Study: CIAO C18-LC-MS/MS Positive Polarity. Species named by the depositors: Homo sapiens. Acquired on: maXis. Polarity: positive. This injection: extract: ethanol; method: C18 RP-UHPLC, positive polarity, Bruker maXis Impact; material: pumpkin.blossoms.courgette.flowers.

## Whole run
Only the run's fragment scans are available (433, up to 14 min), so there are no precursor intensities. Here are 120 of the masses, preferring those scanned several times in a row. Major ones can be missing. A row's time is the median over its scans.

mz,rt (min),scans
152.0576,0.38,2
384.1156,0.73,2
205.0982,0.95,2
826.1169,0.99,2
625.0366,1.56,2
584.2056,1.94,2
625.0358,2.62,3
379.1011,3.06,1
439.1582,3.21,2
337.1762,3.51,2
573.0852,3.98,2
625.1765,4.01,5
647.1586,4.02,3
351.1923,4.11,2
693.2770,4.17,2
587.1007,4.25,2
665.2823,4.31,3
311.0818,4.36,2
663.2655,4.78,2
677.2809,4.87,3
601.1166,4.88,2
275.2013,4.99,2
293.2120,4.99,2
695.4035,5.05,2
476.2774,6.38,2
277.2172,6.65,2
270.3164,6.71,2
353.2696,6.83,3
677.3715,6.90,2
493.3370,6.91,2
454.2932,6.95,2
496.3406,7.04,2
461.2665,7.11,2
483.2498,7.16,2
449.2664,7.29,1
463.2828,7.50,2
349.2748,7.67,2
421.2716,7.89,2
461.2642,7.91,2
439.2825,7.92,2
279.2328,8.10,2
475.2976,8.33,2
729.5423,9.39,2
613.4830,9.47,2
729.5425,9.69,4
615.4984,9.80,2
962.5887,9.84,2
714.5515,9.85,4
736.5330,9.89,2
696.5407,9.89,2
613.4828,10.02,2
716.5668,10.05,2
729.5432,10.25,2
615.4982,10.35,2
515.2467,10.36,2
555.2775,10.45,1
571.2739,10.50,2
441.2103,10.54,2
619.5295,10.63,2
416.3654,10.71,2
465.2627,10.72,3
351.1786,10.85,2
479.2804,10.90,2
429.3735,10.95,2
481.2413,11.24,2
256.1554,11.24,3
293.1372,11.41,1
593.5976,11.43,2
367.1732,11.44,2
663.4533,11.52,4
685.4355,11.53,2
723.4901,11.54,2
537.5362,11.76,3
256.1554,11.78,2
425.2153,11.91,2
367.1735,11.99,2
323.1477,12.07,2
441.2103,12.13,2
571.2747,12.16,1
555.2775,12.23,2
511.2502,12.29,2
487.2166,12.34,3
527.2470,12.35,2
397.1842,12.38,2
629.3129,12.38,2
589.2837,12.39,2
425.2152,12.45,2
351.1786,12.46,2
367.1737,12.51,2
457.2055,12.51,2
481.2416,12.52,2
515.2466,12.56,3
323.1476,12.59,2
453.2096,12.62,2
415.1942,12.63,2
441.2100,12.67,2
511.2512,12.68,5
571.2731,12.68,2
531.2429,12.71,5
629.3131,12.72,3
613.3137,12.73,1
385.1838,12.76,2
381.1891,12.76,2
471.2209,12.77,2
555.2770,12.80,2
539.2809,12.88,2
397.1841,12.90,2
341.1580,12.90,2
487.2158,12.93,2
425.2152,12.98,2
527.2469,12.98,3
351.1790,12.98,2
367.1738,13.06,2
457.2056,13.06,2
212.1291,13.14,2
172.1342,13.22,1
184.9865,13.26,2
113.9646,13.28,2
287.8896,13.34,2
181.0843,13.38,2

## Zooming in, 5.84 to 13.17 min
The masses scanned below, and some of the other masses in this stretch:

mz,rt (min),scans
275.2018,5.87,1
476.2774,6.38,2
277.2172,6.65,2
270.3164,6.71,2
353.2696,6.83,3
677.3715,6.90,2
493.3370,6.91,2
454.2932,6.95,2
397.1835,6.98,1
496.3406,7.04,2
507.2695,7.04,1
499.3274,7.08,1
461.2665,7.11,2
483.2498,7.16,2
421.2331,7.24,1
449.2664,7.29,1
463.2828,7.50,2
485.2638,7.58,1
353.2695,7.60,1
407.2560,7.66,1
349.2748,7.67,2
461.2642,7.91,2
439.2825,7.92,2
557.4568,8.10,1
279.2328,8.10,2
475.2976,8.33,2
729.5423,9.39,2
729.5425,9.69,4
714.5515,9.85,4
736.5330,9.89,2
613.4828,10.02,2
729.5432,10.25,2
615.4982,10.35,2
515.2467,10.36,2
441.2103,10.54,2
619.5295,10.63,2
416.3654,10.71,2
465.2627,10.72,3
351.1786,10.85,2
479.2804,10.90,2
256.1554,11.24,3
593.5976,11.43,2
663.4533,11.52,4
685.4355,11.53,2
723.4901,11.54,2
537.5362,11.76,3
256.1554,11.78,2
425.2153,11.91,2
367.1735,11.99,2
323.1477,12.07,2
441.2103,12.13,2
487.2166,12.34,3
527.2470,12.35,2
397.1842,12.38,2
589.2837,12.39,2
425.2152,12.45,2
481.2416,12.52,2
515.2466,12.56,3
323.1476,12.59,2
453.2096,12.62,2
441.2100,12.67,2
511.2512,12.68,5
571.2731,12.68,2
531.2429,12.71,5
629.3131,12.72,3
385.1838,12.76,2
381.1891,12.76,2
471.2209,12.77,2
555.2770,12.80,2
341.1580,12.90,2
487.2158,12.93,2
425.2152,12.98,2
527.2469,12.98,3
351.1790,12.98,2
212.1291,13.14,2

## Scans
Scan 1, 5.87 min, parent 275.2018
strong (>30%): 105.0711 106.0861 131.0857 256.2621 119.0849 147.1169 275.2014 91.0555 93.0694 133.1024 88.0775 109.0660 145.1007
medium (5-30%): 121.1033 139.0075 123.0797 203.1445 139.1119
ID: Low-mass fragments fit 147.1169 C11H15+, 133.1024 C10H13+, 131.0857 C10H11+, 109.0660 C7H9O+, 105.0711 C8H9+, 91.0555 C7H7+. Often a marker: 91.0555 (benzyl or tropylium); isomers are possible.

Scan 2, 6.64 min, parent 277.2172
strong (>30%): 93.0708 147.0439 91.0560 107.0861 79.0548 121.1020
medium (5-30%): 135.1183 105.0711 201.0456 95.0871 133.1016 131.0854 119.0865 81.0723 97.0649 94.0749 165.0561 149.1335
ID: Ion formula C18H29O2+; adduct and structure open. Confidence 1.00.
Peaks:
79.0548: C6H7+
93.0708: C7H9+
95.0871: C7H11+
97.0649: C6H9O+
105.0711: C8H9+
107.0861: C8H11+
119.0865: C9H11+
121.1020: C9H13+
131.0854: C10H11+
133.1016: C10H13+
135.1183: C10H15+
149.1335: C11H17+

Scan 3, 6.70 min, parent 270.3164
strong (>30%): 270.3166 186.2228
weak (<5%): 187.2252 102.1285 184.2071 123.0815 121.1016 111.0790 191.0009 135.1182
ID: Ion formula C18H40N+; adduct and structure open. Confidence 1.00. Likely class: Organonitrogen compounds.
Peaks:
102.1285: C6H16N+
184.2071: C12H26N+ loss of C6H14
186.2228: C12H28N+ loss of C6H12
270.3166: C18H40N+ precursor

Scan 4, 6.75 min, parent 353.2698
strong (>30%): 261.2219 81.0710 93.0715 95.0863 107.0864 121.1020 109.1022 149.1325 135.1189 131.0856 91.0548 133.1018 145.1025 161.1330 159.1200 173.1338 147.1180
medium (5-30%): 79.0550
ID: Lipid MG 18:3 (C21H36O4, [M+H]+); chains and positions are not fixed. Confidence 0.91.
Peaks:
79.0550: C6H7+
81.0710: C6H9+
91.0548: C7H7+
95.0863: C7H11+
107.0864: C8H11+
109.1022: C8H13+
121.1020: C9H13+
131.0856: C10H11+
133.1018: C10H13+
145.1025: C11H13+
147.1180: C11H15+
149.1325: C11H17+
161.1330: C12H17+
173.1338: C13H17+
261.2219: C18H29O+ loss of C3H8O3

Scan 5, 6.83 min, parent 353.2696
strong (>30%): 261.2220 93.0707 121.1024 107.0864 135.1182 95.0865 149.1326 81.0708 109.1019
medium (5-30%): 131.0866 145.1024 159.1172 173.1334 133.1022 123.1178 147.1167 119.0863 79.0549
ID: Ion formula C21H37O4+; adduct and structure open. Confidence 1.00.
Peaks:
79.0549: C6H7+
81.0708: C6H9+
93.0707: C7H9+
95.0865: C7H11+
107.0864: C8H11+
109.1019: C8H13+
119.0863: C9H11+
121.1024: C9H13+
123.1178: C9H15+
131.0866: C10H11+
133.1022: C10H13+
135.1182: C10H15+
145.1024: C11H13+
147.1167: C11H15+
149.1326: C11H17+
159.1172: C12H15+
173.1334: C13H17+
261.2220: C18H29O+ loss of C3H8O3

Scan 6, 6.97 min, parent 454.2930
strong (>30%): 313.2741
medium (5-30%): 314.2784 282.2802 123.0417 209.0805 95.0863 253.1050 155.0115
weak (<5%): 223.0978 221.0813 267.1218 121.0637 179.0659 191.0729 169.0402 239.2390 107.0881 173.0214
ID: LPE 16:0, C21H44NO7P, [M+H]+; lysophosphatidylethanolamine by its class-specific fragments.
Peaks:
95.0863: C7H11+
155.0115: C3H8O5P+
221.0813: C12H13O4+
223.0978: C12H15O4+
282.2802: C18H36NO+
313.2741: C19H37O3+

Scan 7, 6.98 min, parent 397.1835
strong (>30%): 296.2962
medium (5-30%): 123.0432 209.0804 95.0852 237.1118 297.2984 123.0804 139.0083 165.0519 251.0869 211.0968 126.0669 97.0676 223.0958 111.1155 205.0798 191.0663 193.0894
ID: Tentative composition C18H30NaO8+. This spectrum alone may not be enough to confirm it. Some main peaks are unassigned, so the spectrum may be mixed.

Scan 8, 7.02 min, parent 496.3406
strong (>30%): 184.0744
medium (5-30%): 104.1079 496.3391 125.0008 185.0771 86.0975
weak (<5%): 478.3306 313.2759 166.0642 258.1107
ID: [M+H]+ of LPC 16:0, C24H50NO7P (rule-based lipid annotation).
Peaks:
86.0975: C5H12N+
104.1079: C5H14NO+
125.0008: C2H6O4P+
184.0744: C5H15NO4P+
313.2759: C19H37O3+
478.3306: C24H49NO6P+ loss of H2O
496.3391: C24H51NO7P+ precursor

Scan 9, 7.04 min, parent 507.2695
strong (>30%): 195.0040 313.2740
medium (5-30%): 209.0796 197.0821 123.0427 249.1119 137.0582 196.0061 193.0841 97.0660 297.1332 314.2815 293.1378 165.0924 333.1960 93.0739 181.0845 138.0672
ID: A weak lead: LPG 16:0, C22H45O9P, [M+Na]+. Confidence 0.57.
Peaks:
97.0660: C6H9O+
165.0924: C10H13O2+
181.0845: C8H14NaO3+
195.0040: C3H9NaO6P+
313.2740: C19H37O3+

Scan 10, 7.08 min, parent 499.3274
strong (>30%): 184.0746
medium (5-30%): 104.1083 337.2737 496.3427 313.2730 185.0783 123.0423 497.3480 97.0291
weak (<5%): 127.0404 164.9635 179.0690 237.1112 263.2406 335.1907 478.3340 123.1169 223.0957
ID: Neutral losses: C6H10O5 to 337.2737. Low-mass fragments fit 104.1083 C5H14NO+, 97.0291 C5H5O2+. Often a marker: 104.1083 (choline); isomers are possible.

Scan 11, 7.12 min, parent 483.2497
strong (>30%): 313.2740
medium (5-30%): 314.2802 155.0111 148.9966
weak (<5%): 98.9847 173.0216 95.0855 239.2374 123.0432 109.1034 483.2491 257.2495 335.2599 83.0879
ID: Likely formula C23H41O7P ([M+Na]+, ion C23H41NaO7P+). Confidence 0.80. Likely class: Glycerophospholipids.
Peaks:
313.2740: C19H37O3+
483.2491: C23H41NaO7P+ precursor
Structure candidates for C23H41O7P [M+Na]+, most likely first:
CCC=CCC=CCC=CCCCCCCCC(=O)OCC(O)COP(=O)(O)OCC, p=49%
not listed, p=51%

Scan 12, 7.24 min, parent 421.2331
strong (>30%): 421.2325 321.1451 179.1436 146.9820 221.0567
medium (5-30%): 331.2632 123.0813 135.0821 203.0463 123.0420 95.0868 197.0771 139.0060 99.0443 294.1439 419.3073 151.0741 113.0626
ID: [M+Na]+ of C18H39O7P, probably Tri(butoxyethyl)phosphate, CCCCOCCOP(=O)(OCCOCCCC)OCCOCCCC. Confidence 0.73.
Peaks:
95.0868: C7H11+
99.0443: C5H7O2+
123.0813: C8H11O+
135.0821: C9H11O+
146.9820: C2H5NaO4P+
179.1436: C12H19O+
203.0463: C6H13NaO4P+
221.0567: C6H15NaO5P+
321.1451: C12H27NaO6P+
421.2325: C18H39NaO7P+ precursor
Structure candidates for C18H39O7P [M+Na]+, most likely first:
Tri(butoxyethyl)phosphate, CCCCOCCOP(=O)(OCCOCCCC)OCCOCCCC, p=76%
tris[2-(2-methylpropoxy)ethyl] phosphate, CC(C)COCCOP(=O)(OCCOCC(C)C)OCCOCC(C)C, p=5%
not listed, p=19%

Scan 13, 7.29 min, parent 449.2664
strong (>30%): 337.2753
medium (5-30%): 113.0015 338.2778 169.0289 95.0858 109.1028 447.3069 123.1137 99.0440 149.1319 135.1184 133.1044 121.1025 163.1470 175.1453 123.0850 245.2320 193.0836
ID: Low-mass fragments fit 135.1184 C10H15+, 121.1025 C9H13+, 95.0858 C7H11+.

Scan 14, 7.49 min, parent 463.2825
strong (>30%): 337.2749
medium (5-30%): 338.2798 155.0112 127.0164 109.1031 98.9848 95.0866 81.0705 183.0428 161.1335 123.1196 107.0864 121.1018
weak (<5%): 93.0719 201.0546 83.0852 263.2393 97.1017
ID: Tentatively CCCCCC=CCC=CCCCCCCCC(=O)OCC(O)COP(=O)(O)OCC or a related isomer (C23H43O7P, [M+H]+). Confidence 0.52. Likely class: Glycerophospholipids.
Peaks:
81.0705: C6H9+
95.0866: C7H11+
98.9848: H4O4P+
107.0864: C8H11+
121.1018: C9H13+
127.0164: C2H8O4P+
155.0112: C3H8O5P+
161.1335: C12H17+
183.0428: C5H12O5P+
337.2749: C21H37O3+
Structure candidates for C23H43O7P [M+H]+, most likely first:
CCCCCC=CCC=CCCCCCCCC(=O)OCC(O)COP(=O)(O)OCC, p=41%
CCCCCC=CCC=CCCCCCCCC(=O)OC(CO)COP(=O)(O)OCC (in silico), p=5%
not listed, p=54%

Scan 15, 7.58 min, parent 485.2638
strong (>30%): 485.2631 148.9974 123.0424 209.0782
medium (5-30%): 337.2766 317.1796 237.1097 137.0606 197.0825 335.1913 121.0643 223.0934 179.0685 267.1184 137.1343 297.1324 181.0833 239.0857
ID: Comes out with scan 14, and the two masses fit one molecule, C23H43O7P, as [M+H]+ there and [M+Na]+ here. From this scan alone: Not annotated.

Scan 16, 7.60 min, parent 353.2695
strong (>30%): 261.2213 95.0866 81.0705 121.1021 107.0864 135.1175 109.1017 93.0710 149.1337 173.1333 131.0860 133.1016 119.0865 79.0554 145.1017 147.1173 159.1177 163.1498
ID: Ion formula C21H37O4+; adduct and structure open. Confidence 1.00.
Peaks:
79.0554: C6H7+
81.0705: C6H9+
93.0710: C7H9+
95.0866: C7H11+
107.0864: C8H11+
109.1017: C8H13+
119.0865: C9H11+
121.1021: C9H13+
131.0860: C10H11+
133.1016: C10H13+
135.1175: C10H15+
145.1017: C11H13+
147.1173: C11H15+
149.1337: C11H17+
159.1177: C12H15+
163.1498: C12H19+
173.1333: C13H17+

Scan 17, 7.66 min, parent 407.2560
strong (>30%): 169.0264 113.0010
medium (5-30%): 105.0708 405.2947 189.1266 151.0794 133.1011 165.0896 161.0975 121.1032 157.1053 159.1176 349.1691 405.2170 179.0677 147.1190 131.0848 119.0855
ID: Low-mass fragments fit 159.1176 C12H15+, 133.1011 C10H13+, 119.0855 C9H11+, 105.0708 C8H9+.

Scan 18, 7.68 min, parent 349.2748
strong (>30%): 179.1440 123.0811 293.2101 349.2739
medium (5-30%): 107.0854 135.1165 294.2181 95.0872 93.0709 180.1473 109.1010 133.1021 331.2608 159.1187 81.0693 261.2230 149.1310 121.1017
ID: Ion formula C22H37O3+; adduct and structure open. This scan alone may not settle the call. Confidence 0.97.
Peaks:
93.0709: C7H9+
107.0854: C8H11+
109.1010: C8H13+
121.1017: C9H13+
123.0811: C8H11O+
133.1021: C10H13+
159.1187: C12H15+
179.1440: C12H19O+
261.2230: C18H29O+ loss of C4H8O2
349.2739: C22H37O3+ precursor
Structure candidates for C22H36O3 [M+H]+, most likely first:
CCCC=Cc1oc(CCCCCCCCCCC(=O)O)c(C)c1C, p=14%
not listed, p=86%

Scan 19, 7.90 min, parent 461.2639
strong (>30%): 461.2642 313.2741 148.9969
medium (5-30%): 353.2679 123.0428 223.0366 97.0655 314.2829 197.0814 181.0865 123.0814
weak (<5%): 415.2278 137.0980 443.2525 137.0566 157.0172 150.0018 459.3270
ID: Tentatively CCCCCCCCCCCCCCCC(=O)OCC(O)COP(=O)(O)OCC or a related isomer (C21H43O7P, [M+Na]+). This ion alone may not settle the call. Confidence 0.63.
Peaks:
97.0655: C6H9O+
123.0814: C8H11O+
181.0865: C10H13O3+
223.0366: C5H13NaO6P+
313.2741: C19H37O3+
353.2679: C19H38NaO4+
461.2642: C21H43NaO7P+ precursor

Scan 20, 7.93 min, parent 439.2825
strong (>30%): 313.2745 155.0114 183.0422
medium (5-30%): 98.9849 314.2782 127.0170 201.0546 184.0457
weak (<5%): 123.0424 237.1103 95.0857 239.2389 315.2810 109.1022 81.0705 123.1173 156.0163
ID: Elutes with scan 19, and the two masses fit one molecule, C21H43O7P, as [M+Na]+ there and [M+H]+ here. Tentatively CCCCCCCCCCCCCCCC(=O)OCC(O)COP(=O)(O)OCC or a related isomer (C21H43O7P, [M+H]+). Confidence 0.69. Likely class: Glycerophospholipids.
Peaks:
98.9849: H4O4P+
127.0170: C2H8O4P+
155.0114: C3H8O5P+
183.0422: C5H12O5P+
313.2745: C19H37O3+

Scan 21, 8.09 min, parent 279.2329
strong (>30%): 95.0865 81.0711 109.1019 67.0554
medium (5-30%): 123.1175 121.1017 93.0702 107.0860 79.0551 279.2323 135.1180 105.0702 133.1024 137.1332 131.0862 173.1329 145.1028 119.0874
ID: Ion formula C18H31O2+; adduct and structure open. Confidence 1.00.
Peaks:
67.0554: C5H7+
79.0551: C6H7+
81.0711: C6H9+
93.0702: C7H9+
95.0865: C7H11+
105.0702: C8H9+
107.0860: C8H11+
109.1019: C8H13+
121.1017: C9H13+
123.1175: C9H15+
131.0862: C10H11+
133.1024: C10H13+
135.1180: C10H15+
137.1332: C10H17+
145.1028: C11H13+
279.2323: C18H31O2+ precursor

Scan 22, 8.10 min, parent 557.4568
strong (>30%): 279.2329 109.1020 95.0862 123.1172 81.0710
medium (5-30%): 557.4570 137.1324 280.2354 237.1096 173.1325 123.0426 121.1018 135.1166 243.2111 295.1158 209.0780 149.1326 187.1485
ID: Tentative composition C36H61O4+. Confidence 0.60.
Peaks:
81.0710: C6H9+
95.0862: C7H11+
109.1020: C8H13+
121.1018: C9H13+
123.1172: C9H15+
137.1324: C10H17+
149.1326: C11H17+
187.1485: C14H19+
243.2111: C18H27+
279.2329: C18H31O2+
557.4570: C36H61O4+ precursor

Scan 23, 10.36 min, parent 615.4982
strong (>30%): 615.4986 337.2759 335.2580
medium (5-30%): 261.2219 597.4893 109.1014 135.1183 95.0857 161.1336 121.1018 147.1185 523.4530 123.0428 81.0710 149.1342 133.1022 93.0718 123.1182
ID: Tentative composition C39H67O5+.
Peaks:
81.0710: C6H9+
95.0857: C7H11+
109.1014: C8H13+
121.1018: C9H13+
123.1182: C9H15+
133.1022: C10H13+
135.1183: C10H15+
147.1185: C11H15+
149.1342: C11H17+
161.1336: C12H17+
261.2219: C18H29O+
337.2759: C21H37O3+
523.4530: C36H59O2+ loss of C3H8O3
597.4893: C39H65O4+ loss of H2O
615.4986: C39H67O5+ precursor

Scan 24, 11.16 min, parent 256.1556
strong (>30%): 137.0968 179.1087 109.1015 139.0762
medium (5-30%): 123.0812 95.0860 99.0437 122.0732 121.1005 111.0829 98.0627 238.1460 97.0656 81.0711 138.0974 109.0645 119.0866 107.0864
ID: Ion formula C13H22NO4+; adduct and structure open. Confidence 0.97.
Peaks:
81.0711: C6H9+
95.0860: C7H11+
97.0656: C6H9O+
99.0437: C5H7O2+
107.0864: C8H11+
109.0645: C7H9O+
109.1015: C8H13+
119.0866: C9H11+
122.0732: C8H10O+•
123.0812: C8H11O+
137.0968: C9H13O+
139.0762: C8H11O2+
179.1087: C11H15O2+ loss of C2H7NO2
238.1460: C13H20NO3+ loss of H2O

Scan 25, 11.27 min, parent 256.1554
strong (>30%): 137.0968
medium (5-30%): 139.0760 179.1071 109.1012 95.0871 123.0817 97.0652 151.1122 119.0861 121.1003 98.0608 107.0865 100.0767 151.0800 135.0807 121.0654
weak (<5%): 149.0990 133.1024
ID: Ion formula C13H22NO4+; adduct and structure open. Confidence 0.97.
Peaks:
95.0871: C7H11+
97.0652: C6H9O+
98.0608: C5H8NO+
100.0767: C5H10NO+
107.0865: C8H11+
109.1012: C8H13+
119.0861: C9H11+
121.0654: C8H9O+
123.0817: C8H11O+
133.1024: C10H13+
135.0807: C9H11O+
137.0968: C9H13O+
139.0760: C8H11O2+
151.1122: C10H15O+
179.1071: C11H15O2+ loss of C2H7NO2

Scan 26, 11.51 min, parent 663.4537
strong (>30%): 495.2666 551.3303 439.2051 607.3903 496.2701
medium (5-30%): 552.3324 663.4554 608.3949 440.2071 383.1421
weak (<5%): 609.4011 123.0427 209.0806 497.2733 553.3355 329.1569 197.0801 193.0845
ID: Putatively Tris(2,4-di-tert-butylphenyl)phosphate (C42H63O4P, [M+H]+): CC(C)(C)c1ccc(OP(=O)(Oc2ccc(C(C)(C)C)cc2C(C)(C)C)Oc2ccc(C(C)(C)C)cc2C(C)(C)C)c(C(C)(C)C)c1.
Peaks:
383.1421: C22H24O4P+
439.2051: C26H32O4P+
495.2666: C30H40O4P+
551.3303: C34H48O4P+
663.4554: C42H64O4P+ precursor

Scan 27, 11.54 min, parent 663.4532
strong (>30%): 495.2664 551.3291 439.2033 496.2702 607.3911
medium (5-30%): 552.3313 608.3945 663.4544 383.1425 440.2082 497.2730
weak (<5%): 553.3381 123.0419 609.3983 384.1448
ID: [M+H]+, C42H63O4P, CC(C)(C)c1ccc(OP(=O)(Oc2ccc(C(C)(C)C)cc2C(C)(C)C)Oc2ccc(C(C)(C)C)cc2C(C)(C)C)c(C(C)(C)C)c1, Tris(2,4-di-tert-butylphenyl)phosphate [level 2].
Peaks:
383.1425: C22H24O4P+
495.2664: C30H40O4P+
551.3291: C34H48O4P+
663.4544: C42H64O4P+ precursor

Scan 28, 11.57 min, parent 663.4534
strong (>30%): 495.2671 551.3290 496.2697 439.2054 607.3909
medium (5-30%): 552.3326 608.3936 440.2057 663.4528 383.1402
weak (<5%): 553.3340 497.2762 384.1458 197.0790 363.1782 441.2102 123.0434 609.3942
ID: [M+H]+ of Tris(2,4-di-tert-butylphenyl)phosphate (C42H63O4P); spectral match. O(c1ccc(C(C)(C)C)cc1C(C)(C)C)P(=O)(Oc1ccc(C(C)(C)C)cc1C(C)(C)C)Oc1ccc(C(C)(C)C)cc1C(C)(C)C.
Peaks:
439.2054: C26H32O4P+
495.2671: C30H40O4P+
551.3290: C34H48O4P+
663.4528: C42H64O4P+ precursor

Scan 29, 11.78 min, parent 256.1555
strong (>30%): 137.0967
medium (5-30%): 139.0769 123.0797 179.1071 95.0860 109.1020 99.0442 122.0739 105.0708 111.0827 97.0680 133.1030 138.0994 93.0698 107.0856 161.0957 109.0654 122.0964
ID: Ion formula C13H22NO4+; adduct and structure open. Confidence 0.97.
Peaks:
93.0698: C7H9+
95.0860: C7H11+
99.0442: C5H7O2+
105.0708: C8H9+
107.0856: C8H11+
109.0654: C7H9O+
109.1020: C8H13+
122.0739: C8H10O+•
122.0964: C8H12N+
137.0967: C9H13O+
139.0769: C8H11O2+
179.1071: C11H15O2+ loss of C2H7NO2

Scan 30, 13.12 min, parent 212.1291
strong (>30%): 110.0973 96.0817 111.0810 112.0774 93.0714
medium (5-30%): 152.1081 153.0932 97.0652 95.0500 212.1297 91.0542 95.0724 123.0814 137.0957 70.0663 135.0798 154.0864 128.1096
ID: Ion formula C11H18NO3+; adduct and structure open. Confidence 0.99.
Peaks:
70.0663: C4H8N+
91.0542: C7H7+
93.0714: C7H9+
95.0500: C6H7O+
96.0817: C6H10N+
97.0652: C6H9O+
110.0973: C7H12N+
111.0810: C7H11O+
123.0814: C8H11O+ loss of C3H7NO2
152.1081: C9H14NO+ loss of C2H4O2
154.0864: C8H12NO2+ loss of C3H6O
212.1297: C11H18NO3+ precursor

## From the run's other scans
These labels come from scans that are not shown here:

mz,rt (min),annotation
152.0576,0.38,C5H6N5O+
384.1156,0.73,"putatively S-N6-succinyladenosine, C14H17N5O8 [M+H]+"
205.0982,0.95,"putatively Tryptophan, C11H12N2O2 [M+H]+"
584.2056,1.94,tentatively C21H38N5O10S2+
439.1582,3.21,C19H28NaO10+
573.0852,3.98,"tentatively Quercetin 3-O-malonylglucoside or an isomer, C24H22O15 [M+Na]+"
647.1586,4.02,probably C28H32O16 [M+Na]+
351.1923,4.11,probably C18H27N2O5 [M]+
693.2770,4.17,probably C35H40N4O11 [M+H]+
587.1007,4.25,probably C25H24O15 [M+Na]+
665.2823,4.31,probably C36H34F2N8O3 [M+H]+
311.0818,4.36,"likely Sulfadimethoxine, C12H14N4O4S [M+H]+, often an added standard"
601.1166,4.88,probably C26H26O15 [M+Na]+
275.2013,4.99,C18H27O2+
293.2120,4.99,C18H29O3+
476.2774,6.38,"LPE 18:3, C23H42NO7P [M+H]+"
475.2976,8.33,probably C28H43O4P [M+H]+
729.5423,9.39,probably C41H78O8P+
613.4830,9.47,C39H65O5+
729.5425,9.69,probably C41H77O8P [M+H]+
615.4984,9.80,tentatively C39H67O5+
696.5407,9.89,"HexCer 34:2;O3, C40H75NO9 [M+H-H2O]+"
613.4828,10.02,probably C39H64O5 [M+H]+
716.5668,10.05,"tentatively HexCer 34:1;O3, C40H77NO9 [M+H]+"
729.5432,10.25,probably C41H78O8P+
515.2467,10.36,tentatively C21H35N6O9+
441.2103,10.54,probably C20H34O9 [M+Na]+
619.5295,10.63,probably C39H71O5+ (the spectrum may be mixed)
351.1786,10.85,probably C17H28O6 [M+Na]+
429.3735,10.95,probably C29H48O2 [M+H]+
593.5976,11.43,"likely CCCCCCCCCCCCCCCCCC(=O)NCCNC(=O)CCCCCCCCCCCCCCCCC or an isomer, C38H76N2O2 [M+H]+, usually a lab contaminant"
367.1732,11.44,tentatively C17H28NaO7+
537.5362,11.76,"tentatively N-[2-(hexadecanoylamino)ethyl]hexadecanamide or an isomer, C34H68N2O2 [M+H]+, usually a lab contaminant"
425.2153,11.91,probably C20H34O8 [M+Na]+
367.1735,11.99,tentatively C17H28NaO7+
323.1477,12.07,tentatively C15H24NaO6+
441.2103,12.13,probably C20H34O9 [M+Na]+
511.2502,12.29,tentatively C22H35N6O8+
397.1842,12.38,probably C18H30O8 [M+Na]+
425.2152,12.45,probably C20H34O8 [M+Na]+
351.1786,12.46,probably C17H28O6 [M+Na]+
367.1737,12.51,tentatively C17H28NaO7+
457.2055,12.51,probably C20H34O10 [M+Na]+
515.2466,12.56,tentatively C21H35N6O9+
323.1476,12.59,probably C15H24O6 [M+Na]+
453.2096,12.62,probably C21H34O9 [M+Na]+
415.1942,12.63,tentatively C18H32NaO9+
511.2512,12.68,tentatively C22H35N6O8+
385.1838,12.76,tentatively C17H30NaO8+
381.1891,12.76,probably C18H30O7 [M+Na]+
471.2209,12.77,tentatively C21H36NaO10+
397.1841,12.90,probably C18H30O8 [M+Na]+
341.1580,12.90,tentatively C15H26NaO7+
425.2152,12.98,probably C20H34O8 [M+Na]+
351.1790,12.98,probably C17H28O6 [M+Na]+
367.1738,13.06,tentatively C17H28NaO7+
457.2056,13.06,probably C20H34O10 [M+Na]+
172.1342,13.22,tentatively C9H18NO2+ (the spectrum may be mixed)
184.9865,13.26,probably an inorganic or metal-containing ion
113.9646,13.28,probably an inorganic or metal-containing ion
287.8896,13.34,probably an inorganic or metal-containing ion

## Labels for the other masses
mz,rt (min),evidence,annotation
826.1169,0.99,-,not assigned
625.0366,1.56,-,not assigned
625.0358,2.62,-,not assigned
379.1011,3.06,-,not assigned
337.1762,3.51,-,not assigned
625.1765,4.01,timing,probably [M+H]+ of the molecule that gives 647.1586 (C28H32O16)
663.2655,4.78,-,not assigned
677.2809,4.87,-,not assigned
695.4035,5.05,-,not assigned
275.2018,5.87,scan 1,not assigned
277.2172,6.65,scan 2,C18H29O2+
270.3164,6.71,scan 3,C18H40N+
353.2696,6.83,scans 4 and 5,"MG 18:3, C21H36O4 [M+H]+"
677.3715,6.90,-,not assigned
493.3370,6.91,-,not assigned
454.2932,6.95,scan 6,"LPE 16:0, C21H44NO7P [M+H]+"
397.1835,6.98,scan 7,tentatively C18H30NaO8+ (the spectrum may be mixed)
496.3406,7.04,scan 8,"LPC 16:0, C24H50NO7P [M+H]+"
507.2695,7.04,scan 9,"tentatively LPG 16:0, C22H45O9P [M+Na]+"
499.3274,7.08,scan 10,not assigned
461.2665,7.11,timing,probably [M+H]+ of the molecule that gives 483.2498 (C23H41O7P)
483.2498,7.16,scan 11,probably C23H41O7P [M+Na]+
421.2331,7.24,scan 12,"likely Tri(butoxyethyl)phosphate, C18H39O7P [M+Na]+, usually a lab contaminant"
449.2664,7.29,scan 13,not assigned
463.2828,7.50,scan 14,"tentatively CCCCCC=CCC=CCCCCCCCC(=O)OCC(O)COP(=O)(O)OCC or an isomer, C23H43O7P [M+H]+"
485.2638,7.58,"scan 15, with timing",probably [M+Na]+ of the molecule that gives 463.2828 (tentatively CCCCCC=CCC=CCCCCCCCC(=O)OCC(O)COP(=O)(O)OCC or an isomer)
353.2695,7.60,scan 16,C21H37O4+
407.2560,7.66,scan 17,not assigned
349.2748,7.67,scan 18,probably C22H37O3+
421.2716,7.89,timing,probably [M+H-H2O]+ of the molecule that gives 439.2825 (tentatively CCCCCCCCCCCCCCCC(=O)OCC(O)COP(=O)(O)OCC or an isomer)
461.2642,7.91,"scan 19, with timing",probably [M+Na]+ of the molecule that gives 439.2825 (tentatively CCCCCCCCCCCCCCCC(=O)OCC(O)COP(=O)(O)OCC or an isomer)
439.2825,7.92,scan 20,"tentatively CCCCCCCCCCCCCCCC(=O)OCC(O)COP(=O)(O)OCC or an isomer, C21H43O7P [M+H]+"
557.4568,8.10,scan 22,tentatively C36H61O4+
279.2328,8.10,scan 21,C18H31O2+
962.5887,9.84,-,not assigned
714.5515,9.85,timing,probably [M+H]+ of the molecule that gives 696.5407 (HexCer 34:2;O3)
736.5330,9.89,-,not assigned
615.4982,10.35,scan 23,tentatively C39H67O5+
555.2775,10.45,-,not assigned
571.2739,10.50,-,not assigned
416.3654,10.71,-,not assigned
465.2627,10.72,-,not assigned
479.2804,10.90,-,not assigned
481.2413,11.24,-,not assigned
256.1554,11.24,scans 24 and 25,C13H22NO4+
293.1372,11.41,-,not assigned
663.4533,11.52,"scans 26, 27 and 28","putatively Tris(2,4-di-tert-butylphenyl)phosphate, C42H63O4P [M+H]+, usually a lab contaminant"
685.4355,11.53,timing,"probably [M+Na]+ of the molecule that gives 663.4533 (putatively Tris(2,4-di-tert-butylphenyl)phosphate), usually a lab contaminant"
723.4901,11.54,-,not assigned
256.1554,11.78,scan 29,C13H22NO4+
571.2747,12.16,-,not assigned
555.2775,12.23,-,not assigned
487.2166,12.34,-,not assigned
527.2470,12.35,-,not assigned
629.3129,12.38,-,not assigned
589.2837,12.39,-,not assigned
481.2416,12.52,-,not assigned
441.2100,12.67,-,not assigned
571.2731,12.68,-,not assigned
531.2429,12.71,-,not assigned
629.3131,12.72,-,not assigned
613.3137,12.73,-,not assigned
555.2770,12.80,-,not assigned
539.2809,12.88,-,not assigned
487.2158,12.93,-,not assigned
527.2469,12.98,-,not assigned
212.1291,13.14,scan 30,C11H18NO3+
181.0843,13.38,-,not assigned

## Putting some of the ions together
- At 4.02 min, 2 masses probably come from one molecule, C28H32O16: 647.1586 [M+Na]+ and 625.1765 [M+H]+.
- At 7.16 min, 2 masses probably come from one molecule, C23H41O7P: 483.2498 [M+Na]+ and 461.2665 [M+H]+.
- At 7.50 min, 2 masses probably come from one molecule, tentatively CCCCCC=CCC=CCCCCCCCC(=O)OCC(O)COP(=O)(O)OCC or an isomer (C23H43O7P): 463.2828 [M+H]+ and 485.2638 [M+Na]+.
- At 7.92 min, 3 masses probably come from one molecule, tentatively CCCCCCCCCCCCCCCC(=O)OCC(O)COP(=O)(O)OCC or an isomer (C21H43O7P): 439.2825 [M+H]+, 461.2642 [M+Na]+ and 421.2716 [M+H-H2O]+.
- At 9.89 min, 2 masses probably come from one molecule, HexCer 34:2;O3 (C40H75NO9): 696.5407 [M+H-H2O]+ and 714.5515 [M+H]+.
- At 11.52 min, 2 masses probably come from one molecule, putatively Tris(2,4-di-tert-butylphenyl)phosphate (C42H63O4P), usually a lab contaminant: 663.4533 [M+H]+ and 685.4355 [M+Na]+.